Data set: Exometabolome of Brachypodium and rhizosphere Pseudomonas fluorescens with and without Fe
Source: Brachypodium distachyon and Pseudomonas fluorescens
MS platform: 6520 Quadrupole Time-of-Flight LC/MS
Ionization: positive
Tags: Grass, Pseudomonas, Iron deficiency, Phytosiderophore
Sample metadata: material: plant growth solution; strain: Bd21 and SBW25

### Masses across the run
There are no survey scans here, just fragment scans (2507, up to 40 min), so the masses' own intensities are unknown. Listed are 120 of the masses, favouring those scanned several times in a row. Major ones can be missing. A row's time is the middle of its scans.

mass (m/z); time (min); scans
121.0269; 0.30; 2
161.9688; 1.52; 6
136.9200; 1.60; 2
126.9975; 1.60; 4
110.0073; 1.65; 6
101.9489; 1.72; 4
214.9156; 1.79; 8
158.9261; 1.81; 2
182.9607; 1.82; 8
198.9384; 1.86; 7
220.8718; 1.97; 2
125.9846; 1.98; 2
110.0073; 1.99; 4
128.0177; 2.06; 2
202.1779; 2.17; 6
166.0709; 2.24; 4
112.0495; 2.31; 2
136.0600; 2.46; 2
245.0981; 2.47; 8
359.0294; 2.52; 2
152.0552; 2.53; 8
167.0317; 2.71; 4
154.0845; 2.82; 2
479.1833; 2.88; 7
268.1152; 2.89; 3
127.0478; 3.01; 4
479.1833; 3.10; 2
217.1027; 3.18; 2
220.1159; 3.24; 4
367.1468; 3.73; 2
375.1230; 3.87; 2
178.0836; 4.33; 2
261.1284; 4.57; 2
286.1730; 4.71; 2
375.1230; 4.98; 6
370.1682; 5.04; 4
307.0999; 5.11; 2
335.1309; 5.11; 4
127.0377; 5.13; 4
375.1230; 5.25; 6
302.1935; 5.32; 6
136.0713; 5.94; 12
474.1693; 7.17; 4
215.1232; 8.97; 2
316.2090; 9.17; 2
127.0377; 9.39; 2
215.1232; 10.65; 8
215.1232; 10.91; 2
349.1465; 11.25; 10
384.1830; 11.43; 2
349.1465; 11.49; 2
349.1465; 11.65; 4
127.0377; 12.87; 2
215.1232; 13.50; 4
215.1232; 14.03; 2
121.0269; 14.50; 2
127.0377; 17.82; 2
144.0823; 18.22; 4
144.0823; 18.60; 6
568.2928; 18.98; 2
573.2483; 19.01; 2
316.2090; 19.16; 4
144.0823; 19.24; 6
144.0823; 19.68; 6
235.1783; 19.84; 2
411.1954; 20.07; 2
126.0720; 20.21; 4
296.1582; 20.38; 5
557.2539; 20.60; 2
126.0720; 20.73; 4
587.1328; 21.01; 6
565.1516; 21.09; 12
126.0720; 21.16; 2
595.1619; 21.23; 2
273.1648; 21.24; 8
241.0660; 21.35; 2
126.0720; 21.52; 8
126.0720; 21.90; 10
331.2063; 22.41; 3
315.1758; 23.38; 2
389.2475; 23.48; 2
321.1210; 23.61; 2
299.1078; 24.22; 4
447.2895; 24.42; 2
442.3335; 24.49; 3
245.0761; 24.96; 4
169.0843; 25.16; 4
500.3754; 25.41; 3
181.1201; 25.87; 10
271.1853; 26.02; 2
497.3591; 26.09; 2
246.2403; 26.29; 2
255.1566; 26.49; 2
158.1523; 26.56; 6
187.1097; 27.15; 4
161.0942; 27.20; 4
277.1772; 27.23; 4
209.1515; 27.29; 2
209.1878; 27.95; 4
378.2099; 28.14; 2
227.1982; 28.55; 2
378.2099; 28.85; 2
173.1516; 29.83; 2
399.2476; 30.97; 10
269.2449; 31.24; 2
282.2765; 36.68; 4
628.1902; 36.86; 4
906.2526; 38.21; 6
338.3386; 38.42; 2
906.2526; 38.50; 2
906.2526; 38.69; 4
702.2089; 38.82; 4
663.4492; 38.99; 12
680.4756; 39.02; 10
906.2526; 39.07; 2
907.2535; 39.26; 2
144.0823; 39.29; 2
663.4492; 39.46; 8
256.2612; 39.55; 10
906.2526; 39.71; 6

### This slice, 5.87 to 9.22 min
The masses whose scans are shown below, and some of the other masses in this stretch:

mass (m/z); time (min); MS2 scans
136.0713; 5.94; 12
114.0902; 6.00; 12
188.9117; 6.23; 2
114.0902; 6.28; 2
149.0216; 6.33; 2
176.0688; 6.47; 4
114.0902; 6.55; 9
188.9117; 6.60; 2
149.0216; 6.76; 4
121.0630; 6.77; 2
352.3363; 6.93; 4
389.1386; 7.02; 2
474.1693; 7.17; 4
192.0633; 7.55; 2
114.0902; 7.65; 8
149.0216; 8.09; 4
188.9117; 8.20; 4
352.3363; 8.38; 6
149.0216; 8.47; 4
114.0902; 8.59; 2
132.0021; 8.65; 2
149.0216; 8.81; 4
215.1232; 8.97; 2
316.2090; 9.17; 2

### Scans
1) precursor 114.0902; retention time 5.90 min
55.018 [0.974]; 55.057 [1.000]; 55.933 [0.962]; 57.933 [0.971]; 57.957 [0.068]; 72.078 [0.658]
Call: Neutral losses: C3H9N to 55.018. The ion is C6H12NO+. This scan alone may not settle the call. Much of the strong signal is not assigned to this ion.

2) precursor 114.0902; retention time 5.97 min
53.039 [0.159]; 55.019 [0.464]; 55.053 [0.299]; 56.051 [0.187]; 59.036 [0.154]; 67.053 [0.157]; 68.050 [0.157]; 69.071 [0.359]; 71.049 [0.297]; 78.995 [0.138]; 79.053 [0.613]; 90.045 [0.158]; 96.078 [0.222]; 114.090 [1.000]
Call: Neutral losses: H2O + NH3 to 79.053. Fragment formulas: 79.053 C6H7+, 55.053 C4H7+. C6H12NO+; most likely C6H11NO as [M+H]+. No structure assigned. (p = 0.81).
Candidates, with the chance of each:
- Caprolactam, OC1=NCCCCC1 as [M+H]+ (28%)
- Leucine, CC(C)CC(N)C(=O)O as [M+H-H2O]+ (5%)
- 7-methyl-6-oxa-1-azaspiro[3.3]heptane, CC1OCC12CCN2 as [M+H]+ (4%)
- other (63%)

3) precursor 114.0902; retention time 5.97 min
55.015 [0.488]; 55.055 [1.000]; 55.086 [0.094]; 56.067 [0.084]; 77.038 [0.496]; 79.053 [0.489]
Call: Neutral losses: H2O + NH3 to 79.053. The ion is C6H12NO+.

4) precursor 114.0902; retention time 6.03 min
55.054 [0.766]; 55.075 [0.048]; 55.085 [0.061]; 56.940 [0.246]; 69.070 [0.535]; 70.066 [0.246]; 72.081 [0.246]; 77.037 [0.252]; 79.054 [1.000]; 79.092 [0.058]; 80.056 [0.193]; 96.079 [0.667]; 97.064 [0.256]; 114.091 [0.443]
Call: Neutral losses: NH3 to 97.064, H2O to 96.079, H2O + NH3 to 79.054, CH3NO to 69.070. C6H12NO+; most likely C6H11NO as [M+H]+. No structure assigned. This scan alone may not settle the call. (p = 0.84).
Candidates, with the chance of each:
- Caprolactam, OC1=NCCCCC1 as [M+H]+ (25%)
- Leucine, CC(C)CC(N)C(=O)O as [M+H-H2O]+ (7%)
- Cyclohexanone oxime, ON=C1CCCCC1 as [M+H]+ (4%)
- other (64%)

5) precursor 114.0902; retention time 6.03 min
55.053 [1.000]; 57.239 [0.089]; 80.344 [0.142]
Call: The ion is C6H12NO+. This scan alone may not settle the call. (p = 0.98)

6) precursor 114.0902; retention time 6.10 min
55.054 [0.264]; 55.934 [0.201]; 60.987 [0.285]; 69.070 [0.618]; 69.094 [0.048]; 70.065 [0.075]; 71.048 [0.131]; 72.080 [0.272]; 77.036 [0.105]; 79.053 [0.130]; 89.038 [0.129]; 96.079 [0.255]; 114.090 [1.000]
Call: Neutral losses: H2O to 96.079, H2O + NH3 to 79.053, C2H2O to 72.080, CH3NO to 69.070. C6H12NO+; most likely C6H11NO as [M+H]+. No structure assigned. (p = 0.84).
Candidates for C6H11NO [M+H]+, with the chance of each:
- Caprolactam, OC1=NCCCCC1 (15%)
- 5,5-dimethyloxolan-2-imine, CC1(C)CCC(=N)O1 (3%)
- other (82%)

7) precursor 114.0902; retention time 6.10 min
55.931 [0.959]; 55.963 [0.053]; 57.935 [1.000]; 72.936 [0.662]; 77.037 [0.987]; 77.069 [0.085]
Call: The ion is C6H12NO+. This scan alone may not settle the call. Much of the strong signal is not assigned to this ion.

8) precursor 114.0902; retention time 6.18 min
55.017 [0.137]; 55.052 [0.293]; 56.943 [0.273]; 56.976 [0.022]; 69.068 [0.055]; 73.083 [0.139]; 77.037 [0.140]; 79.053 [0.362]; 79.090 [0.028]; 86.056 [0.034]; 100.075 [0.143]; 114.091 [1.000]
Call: Neutral losses: H2O + NH3 to 79.053, C3H9N to 55.017. C6H12NO+; most likely C6H11NO as [M+H]+. No structure assigned.

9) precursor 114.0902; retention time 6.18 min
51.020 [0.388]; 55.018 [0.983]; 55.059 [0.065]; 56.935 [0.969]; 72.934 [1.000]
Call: Neutral losses: C3H9N to 55.018. The ion is C6H12NO+. This scan alone may not settle the call. Much of the strong signal is not assigned to this ion.

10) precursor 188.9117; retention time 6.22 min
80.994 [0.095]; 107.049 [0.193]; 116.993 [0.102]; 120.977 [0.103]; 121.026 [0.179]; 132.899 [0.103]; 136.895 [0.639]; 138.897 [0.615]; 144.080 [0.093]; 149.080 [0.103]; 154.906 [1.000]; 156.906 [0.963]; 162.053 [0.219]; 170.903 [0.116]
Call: Reads as inorganic or metal-containing ion. (p = 0.80)

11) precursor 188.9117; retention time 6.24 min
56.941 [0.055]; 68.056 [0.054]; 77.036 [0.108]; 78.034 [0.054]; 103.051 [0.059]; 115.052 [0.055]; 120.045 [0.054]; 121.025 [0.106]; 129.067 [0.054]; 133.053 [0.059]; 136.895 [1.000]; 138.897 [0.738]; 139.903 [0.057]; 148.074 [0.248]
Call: Reads as inorganic or metal-containing ion. (p = 0.80)

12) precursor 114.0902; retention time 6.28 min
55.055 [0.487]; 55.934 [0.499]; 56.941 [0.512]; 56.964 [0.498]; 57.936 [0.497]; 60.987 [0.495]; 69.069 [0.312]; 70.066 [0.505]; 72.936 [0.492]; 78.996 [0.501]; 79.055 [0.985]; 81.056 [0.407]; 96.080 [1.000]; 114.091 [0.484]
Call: Neutral losses: H2O to 96.080, CH3NO to 69.069. C6H12NO+; most likely C6H11NO as [M+H]+. No structure assigned.

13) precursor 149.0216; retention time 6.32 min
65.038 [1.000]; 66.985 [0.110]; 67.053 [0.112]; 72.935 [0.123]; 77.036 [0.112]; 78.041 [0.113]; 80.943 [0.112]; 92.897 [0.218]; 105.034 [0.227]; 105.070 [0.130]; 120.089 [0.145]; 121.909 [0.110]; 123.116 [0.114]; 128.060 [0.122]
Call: Tentative composition C8H5O3+. Much of the strong signal is not assigned to this ion.

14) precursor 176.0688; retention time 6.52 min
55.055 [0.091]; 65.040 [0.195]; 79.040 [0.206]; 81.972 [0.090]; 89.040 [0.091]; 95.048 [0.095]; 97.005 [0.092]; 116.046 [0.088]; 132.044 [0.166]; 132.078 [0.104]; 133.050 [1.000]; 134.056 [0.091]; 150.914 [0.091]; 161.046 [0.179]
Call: C10H10NO2+; most likely C10H9NO2 as [M+H]+. No structure assigned. (p = 0.85)

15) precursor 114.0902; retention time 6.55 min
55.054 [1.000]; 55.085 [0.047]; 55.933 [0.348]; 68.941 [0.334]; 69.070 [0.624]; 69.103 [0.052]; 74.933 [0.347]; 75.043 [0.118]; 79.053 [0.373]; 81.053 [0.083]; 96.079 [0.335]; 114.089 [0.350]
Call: The ion is C6H12NO+. (p = 0.99)

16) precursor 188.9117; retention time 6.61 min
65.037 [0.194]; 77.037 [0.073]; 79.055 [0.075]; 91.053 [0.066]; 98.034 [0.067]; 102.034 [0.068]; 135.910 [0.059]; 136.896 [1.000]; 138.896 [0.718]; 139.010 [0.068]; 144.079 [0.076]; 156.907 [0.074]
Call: Reads as inorganic or metal-containing ion. (p = 0.80)

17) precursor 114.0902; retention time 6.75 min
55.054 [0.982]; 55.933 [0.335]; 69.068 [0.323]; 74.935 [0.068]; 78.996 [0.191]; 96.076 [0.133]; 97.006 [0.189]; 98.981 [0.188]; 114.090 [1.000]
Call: The ion is C6H12NO+. (p = 1.00)

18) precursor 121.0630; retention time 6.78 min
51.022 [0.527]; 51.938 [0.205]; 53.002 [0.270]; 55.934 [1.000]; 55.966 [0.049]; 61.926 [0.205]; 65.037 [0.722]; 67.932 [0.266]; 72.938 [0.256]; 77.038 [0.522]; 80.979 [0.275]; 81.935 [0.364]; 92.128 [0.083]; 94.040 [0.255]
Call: The ion is C8H9O+. This scan alone may not settle the call. Much of the strong signal is not assigned to this ion.

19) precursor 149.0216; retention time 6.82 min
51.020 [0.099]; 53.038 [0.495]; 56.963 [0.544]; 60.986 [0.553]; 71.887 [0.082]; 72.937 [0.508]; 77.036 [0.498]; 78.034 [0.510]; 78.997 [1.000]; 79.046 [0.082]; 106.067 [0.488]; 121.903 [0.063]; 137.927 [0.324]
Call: Tentative composition C8H5O3+. This scan alone may not settle the call. Much of the strong signal is not assigned to this ion.

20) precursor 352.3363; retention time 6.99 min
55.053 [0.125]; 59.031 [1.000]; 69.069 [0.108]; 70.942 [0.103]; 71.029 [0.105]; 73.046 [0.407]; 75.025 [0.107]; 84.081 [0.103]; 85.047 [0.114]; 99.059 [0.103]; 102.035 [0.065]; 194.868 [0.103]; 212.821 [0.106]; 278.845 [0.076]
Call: Small ions: 84.081 C5H10N+, 69.069 C5H9+, 55.053 C4H7+.

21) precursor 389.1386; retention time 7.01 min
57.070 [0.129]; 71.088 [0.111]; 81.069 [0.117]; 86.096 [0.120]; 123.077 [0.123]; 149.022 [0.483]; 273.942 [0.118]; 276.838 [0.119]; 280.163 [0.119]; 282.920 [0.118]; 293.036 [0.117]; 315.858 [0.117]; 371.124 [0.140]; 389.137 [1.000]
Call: Small ions: 86.096 C5H12N+, 81.069 C6H9+, 57.070 C4H9+. Commonly read as 86.096 (leucine or isoleucine immonium), though other structures fit.

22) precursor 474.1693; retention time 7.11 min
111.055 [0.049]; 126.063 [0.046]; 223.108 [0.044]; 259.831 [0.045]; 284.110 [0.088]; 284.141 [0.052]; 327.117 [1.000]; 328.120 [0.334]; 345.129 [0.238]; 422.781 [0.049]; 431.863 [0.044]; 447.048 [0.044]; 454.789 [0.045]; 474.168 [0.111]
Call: C20H24N7O7+; most likely C20H23N7O7 as [M+H]+. No structure assigned. (p = 0.90).
Candidates for C20H23N7O7 [M+H]+, with the chance of each:
- Folinic acid, Nc1nc(=O)c2c([nH]1)NCC(CNc1ccc(C(=O)NC(CCC(=O)O)C(=O)O)cc1)N2C=O (43%)
- CN1C(=O)c2nc(N)nc(=O)n2CC1CNc1ccc(C(=O)NC(CCC(=O)O)C(=O)O)cc1 (13%)
- Nc1nc(O)c2c(n1)NC(CNc1ccc(C(=O)NC(CCC(=O)O)C(=O)O)cc1)CN2C=O (12%)
- 10-Formyltetrahydrofolate, Nc1nc2c(c(=O)[nH]1)NC(CN(C=O)c1ccc(C(=O)NC(CCC(=O)O)C(=O)O)cc1)CN2 (7%)
- other (25%)

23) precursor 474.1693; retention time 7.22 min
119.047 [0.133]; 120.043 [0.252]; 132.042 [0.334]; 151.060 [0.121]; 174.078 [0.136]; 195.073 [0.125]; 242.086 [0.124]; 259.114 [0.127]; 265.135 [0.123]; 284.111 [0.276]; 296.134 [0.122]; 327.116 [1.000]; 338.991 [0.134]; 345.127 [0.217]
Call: C20H24N7O7+; most likely C20H23N7O7 as [M+H]+. No structure assigned. (p = 1.00)

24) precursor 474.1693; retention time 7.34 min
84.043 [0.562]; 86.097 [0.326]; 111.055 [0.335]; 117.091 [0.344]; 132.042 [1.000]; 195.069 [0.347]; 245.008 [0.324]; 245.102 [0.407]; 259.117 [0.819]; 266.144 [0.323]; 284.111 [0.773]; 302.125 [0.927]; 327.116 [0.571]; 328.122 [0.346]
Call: C20H24N7O7+; most likely C20H23N7O7 as [M+H]+. No structure assigned. This scan alone may not settle the call. (p = 0.91)

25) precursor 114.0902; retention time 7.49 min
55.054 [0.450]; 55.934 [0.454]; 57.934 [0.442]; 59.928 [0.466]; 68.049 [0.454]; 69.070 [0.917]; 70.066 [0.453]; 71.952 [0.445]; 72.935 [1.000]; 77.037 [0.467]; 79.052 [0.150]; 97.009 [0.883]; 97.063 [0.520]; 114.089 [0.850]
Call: Neutral losses: NH3 to 97.063, H2O + NH3 to 79.052, CH3NO to 69.070, C2H6O to 68.049. Small ions: 69.070 C5H9+, 68.049 C4H6N+, 55.054 C4H7+.

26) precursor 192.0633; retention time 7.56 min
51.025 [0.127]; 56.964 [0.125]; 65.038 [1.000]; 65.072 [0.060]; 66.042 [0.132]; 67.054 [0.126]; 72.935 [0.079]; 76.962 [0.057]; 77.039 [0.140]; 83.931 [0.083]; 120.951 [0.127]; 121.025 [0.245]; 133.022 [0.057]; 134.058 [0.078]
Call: Tentative composition C10H10NO3+. This scan alone may not settle the call. (p = 0.79)

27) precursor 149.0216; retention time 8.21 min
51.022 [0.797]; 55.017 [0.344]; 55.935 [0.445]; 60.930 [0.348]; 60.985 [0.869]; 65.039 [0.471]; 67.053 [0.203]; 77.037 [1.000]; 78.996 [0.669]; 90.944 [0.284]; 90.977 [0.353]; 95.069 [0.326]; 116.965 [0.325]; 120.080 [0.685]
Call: Small ions: 77.037 C6H5+, 65.039 C5H5+, 55.017 C3H3O+, 51.022 C4H3+.

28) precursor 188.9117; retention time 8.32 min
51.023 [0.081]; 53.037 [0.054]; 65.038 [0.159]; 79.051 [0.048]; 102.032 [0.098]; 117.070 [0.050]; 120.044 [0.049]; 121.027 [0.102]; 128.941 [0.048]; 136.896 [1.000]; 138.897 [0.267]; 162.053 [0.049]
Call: Reads as inorganic or metal-containing ion. (p = 0.80)

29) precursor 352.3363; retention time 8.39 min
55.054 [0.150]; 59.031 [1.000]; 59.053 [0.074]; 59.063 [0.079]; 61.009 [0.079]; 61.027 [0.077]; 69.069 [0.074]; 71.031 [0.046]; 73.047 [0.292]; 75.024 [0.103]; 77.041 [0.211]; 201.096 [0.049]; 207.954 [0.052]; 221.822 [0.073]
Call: Small ions: 69.069 C5H9+, 61.027 C2H5O2+, 55.054 C4H7+.

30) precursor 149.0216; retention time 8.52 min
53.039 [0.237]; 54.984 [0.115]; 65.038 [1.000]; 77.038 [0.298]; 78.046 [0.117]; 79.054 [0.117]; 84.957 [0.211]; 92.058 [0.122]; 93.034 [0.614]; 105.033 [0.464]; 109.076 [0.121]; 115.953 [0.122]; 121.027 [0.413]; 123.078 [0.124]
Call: The ion is C8H5O3+. (p = 0.99)

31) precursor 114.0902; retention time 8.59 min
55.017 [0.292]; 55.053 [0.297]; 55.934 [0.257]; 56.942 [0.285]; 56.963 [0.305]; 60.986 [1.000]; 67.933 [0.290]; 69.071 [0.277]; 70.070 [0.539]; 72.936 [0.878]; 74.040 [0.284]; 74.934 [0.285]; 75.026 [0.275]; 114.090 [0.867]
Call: Neutral losses: C3H9N to 55.017. The ion is C6H12NO+. This scan alone may not settle the call. Much of the strong signal is not assigned to this ion.

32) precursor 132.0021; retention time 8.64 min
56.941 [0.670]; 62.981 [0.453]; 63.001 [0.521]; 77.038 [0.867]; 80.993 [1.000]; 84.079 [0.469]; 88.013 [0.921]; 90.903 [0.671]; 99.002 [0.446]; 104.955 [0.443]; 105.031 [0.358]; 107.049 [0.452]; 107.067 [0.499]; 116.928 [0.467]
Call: Neutral losses: CO2 to 88.013.

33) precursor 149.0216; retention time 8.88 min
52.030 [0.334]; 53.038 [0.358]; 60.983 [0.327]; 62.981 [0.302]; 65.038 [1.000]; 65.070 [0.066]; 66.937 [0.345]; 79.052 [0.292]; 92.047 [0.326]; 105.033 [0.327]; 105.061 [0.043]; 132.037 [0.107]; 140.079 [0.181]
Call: Neutral losses: CO2 to 105.033. Tentative composition C8H5O3+.

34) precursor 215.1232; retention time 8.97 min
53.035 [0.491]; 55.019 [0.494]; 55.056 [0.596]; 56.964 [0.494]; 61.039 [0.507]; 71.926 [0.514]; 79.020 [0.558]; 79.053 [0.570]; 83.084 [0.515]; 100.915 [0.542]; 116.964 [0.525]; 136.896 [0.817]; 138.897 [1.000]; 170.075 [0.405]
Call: Unknown.

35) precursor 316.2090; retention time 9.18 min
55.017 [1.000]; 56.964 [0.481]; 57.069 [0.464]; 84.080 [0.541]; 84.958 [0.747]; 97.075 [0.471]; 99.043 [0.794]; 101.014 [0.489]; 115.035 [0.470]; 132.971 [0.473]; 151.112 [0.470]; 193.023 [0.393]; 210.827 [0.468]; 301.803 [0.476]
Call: Tentative composition C16H30NO5+. Much of the strong signal is not assigned to this ion.

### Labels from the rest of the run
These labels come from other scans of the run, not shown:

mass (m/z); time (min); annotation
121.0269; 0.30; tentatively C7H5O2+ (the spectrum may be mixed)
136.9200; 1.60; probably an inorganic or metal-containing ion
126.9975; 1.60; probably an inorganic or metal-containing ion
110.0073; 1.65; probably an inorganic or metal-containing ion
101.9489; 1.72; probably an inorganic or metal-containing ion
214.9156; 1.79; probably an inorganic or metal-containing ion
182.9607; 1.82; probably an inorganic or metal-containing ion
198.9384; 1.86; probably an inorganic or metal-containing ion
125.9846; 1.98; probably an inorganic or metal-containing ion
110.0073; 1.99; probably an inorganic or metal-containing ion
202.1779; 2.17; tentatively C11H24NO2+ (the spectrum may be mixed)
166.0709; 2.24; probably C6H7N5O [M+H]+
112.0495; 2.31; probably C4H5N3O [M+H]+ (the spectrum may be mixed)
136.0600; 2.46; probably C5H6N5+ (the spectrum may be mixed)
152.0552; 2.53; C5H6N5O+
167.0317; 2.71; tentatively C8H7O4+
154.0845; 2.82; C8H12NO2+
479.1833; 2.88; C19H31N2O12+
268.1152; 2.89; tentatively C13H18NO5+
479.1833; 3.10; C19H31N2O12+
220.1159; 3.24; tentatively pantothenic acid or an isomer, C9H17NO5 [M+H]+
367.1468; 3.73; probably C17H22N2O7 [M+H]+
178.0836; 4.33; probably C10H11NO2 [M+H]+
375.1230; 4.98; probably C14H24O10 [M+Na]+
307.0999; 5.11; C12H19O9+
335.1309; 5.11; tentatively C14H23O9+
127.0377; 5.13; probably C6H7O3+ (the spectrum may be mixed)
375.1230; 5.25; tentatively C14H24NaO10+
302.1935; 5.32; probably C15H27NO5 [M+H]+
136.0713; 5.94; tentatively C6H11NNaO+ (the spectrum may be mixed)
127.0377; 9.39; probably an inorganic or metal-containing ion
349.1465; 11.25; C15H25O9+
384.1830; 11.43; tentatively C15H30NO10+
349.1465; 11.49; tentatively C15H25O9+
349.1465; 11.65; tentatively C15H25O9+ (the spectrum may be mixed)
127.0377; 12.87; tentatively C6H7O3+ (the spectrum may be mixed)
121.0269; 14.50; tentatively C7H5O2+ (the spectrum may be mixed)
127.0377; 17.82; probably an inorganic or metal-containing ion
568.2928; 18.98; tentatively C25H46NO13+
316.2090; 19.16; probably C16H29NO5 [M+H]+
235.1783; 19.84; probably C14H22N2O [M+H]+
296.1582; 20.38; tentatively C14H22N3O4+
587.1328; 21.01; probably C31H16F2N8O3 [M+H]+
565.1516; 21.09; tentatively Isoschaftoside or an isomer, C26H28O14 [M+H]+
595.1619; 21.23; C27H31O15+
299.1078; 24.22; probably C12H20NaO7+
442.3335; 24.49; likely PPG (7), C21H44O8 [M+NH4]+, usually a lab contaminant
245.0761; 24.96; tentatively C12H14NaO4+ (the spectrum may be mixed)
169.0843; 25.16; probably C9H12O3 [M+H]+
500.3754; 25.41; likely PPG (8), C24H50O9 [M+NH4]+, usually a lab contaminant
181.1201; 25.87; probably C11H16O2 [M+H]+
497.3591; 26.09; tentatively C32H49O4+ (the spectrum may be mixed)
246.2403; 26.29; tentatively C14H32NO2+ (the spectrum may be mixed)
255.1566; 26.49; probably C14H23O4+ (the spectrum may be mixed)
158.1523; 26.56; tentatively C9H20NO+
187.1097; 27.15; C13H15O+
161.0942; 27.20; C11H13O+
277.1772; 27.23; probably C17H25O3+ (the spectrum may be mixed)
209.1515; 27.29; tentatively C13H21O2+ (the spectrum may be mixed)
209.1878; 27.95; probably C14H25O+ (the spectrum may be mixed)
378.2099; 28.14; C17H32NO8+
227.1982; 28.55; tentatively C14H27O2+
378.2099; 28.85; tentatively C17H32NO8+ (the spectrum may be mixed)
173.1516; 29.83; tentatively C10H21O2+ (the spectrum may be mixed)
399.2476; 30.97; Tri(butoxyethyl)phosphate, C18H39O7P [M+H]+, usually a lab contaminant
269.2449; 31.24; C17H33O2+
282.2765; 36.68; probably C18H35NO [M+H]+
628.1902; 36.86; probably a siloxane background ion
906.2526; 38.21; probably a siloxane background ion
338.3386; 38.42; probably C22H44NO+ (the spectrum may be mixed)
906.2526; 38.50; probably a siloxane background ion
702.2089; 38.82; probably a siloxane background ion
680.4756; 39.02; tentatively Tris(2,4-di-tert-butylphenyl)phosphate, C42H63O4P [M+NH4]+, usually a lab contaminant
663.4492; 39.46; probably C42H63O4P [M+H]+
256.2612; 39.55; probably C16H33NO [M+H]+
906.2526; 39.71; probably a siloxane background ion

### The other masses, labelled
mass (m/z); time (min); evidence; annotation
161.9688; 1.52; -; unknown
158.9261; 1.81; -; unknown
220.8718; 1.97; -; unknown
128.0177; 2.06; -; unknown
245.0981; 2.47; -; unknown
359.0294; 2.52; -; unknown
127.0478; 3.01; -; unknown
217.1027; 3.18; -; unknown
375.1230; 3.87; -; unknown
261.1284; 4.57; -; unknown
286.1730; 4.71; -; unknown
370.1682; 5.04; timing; probably [M+NH4]+ of the molecule that gives 375.1230 (C14H24O10)
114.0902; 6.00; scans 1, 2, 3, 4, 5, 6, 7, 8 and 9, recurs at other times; probably C6H11NO [M+H]+ (perhaps background, or a peak's tail)
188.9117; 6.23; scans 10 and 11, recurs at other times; probably an inorganic or metal-containing ion (perhaps background, or a peak's tail)
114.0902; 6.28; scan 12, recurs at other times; probably C6H11NO [M+H]+ (perhaps background, or a peak's tail)
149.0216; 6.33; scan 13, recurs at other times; tentatively C8H5O3+ (the spectrum may be mixed) (perhaps background, or a peak's tail)
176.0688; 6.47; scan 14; probably C10H9NO2 [M+H]+
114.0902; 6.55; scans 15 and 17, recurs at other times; C6H12NO+ (perhaps background, or a peak's tail)
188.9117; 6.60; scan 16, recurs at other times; probably an inorganic or metal-containing ion (perhaps background, or a peak's tail)
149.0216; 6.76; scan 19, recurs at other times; tentatively C8H5O3+ (the spectrum may be mixed) (perhaps background, or a peak's tail)
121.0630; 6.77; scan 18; probably C8H9O+ (the spectrum may be mixed)
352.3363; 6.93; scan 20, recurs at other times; unknown (perhaps background, or a peak's tail)
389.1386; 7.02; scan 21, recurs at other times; unknown (perhaps background, or a peak's tail)
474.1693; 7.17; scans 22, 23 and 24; probably C20H23N7O7 [M+H]+
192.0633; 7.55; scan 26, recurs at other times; tentatively C10H10NO3+ (perhaps background, or a peak's tail)
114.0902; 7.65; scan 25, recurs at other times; unknown (perhaps background, or a peak's tail)
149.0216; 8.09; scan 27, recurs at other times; unknown (perhaps background, or a peak's tail)
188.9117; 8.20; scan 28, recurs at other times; probably an inorganic or metal-containing ion (perhaps background, or a peak's tail)
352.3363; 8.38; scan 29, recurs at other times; unknown (perhaps background, or a peak's tail)
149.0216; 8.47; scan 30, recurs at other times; C8H5O3+ (perhaps background, or a peak's tail)
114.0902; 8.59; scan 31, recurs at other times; probably C6H12NO+ (the spectrum may be mixed) (perhaps background, or a peak's tail)
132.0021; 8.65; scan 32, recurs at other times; unknown (perhaps background, or a peak's tail)
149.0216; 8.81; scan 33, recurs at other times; tentatively C8H5O3+ (perhaps background, or a peak's tail)
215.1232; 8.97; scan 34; unknown
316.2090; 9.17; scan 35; tentatively C16H30NO5+ (the spectrum may be mixed)
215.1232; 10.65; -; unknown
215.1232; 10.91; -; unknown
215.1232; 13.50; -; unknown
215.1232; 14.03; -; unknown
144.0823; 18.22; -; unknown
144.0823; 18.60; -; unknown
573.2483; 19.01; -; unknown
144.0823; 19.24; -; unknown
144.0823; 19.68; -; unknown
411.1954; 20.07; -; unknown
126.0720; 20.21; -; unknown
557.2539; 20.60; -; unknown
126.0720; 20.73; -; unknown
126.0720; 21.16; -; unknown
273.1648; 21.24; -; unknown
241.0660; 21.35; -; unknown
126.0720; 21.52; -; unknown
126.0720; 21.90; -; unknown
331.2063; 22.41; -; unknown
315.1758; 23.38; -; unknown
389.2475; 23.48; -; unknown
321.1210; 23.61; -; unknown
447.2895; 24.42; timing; probably [M+Na]+ of the molecule that gives 442.3335 (likely PPG (7)), usually a lab contaminant
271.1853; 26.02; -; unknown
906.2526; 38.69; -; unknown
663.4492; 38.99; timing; probably [M+H]+ of the molecule that gives 680.4756 (tentatively Tris(2,4-di-tert-butylphenyl)phosphate), usually a lab contaminant
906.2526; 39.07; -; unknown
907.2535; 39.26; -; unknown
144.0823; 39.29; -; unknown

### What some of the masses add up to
- At 4.98 min, 2 masses probably come from one molecule, C14H24O10: 375.1230 [M+Na]+ and 370.1682 [M+NH4]+.
- At 24.49 min, 2 masses probably come from one molecule, likely PPG (7) (C21H44O8), usually a lab contaminant: 442.3335 [M+NH4]+ and 447.2895 [M+Na]+.
- At 39.02 min, 2 masses probably come from one molecule, tentatively Tris(2,4-di-tert-butylphenyl)phosphate (C42H63O4P), usually a lab contaminant: 680.4756 [M+NH4]+ and 663.4492 [M+H]+.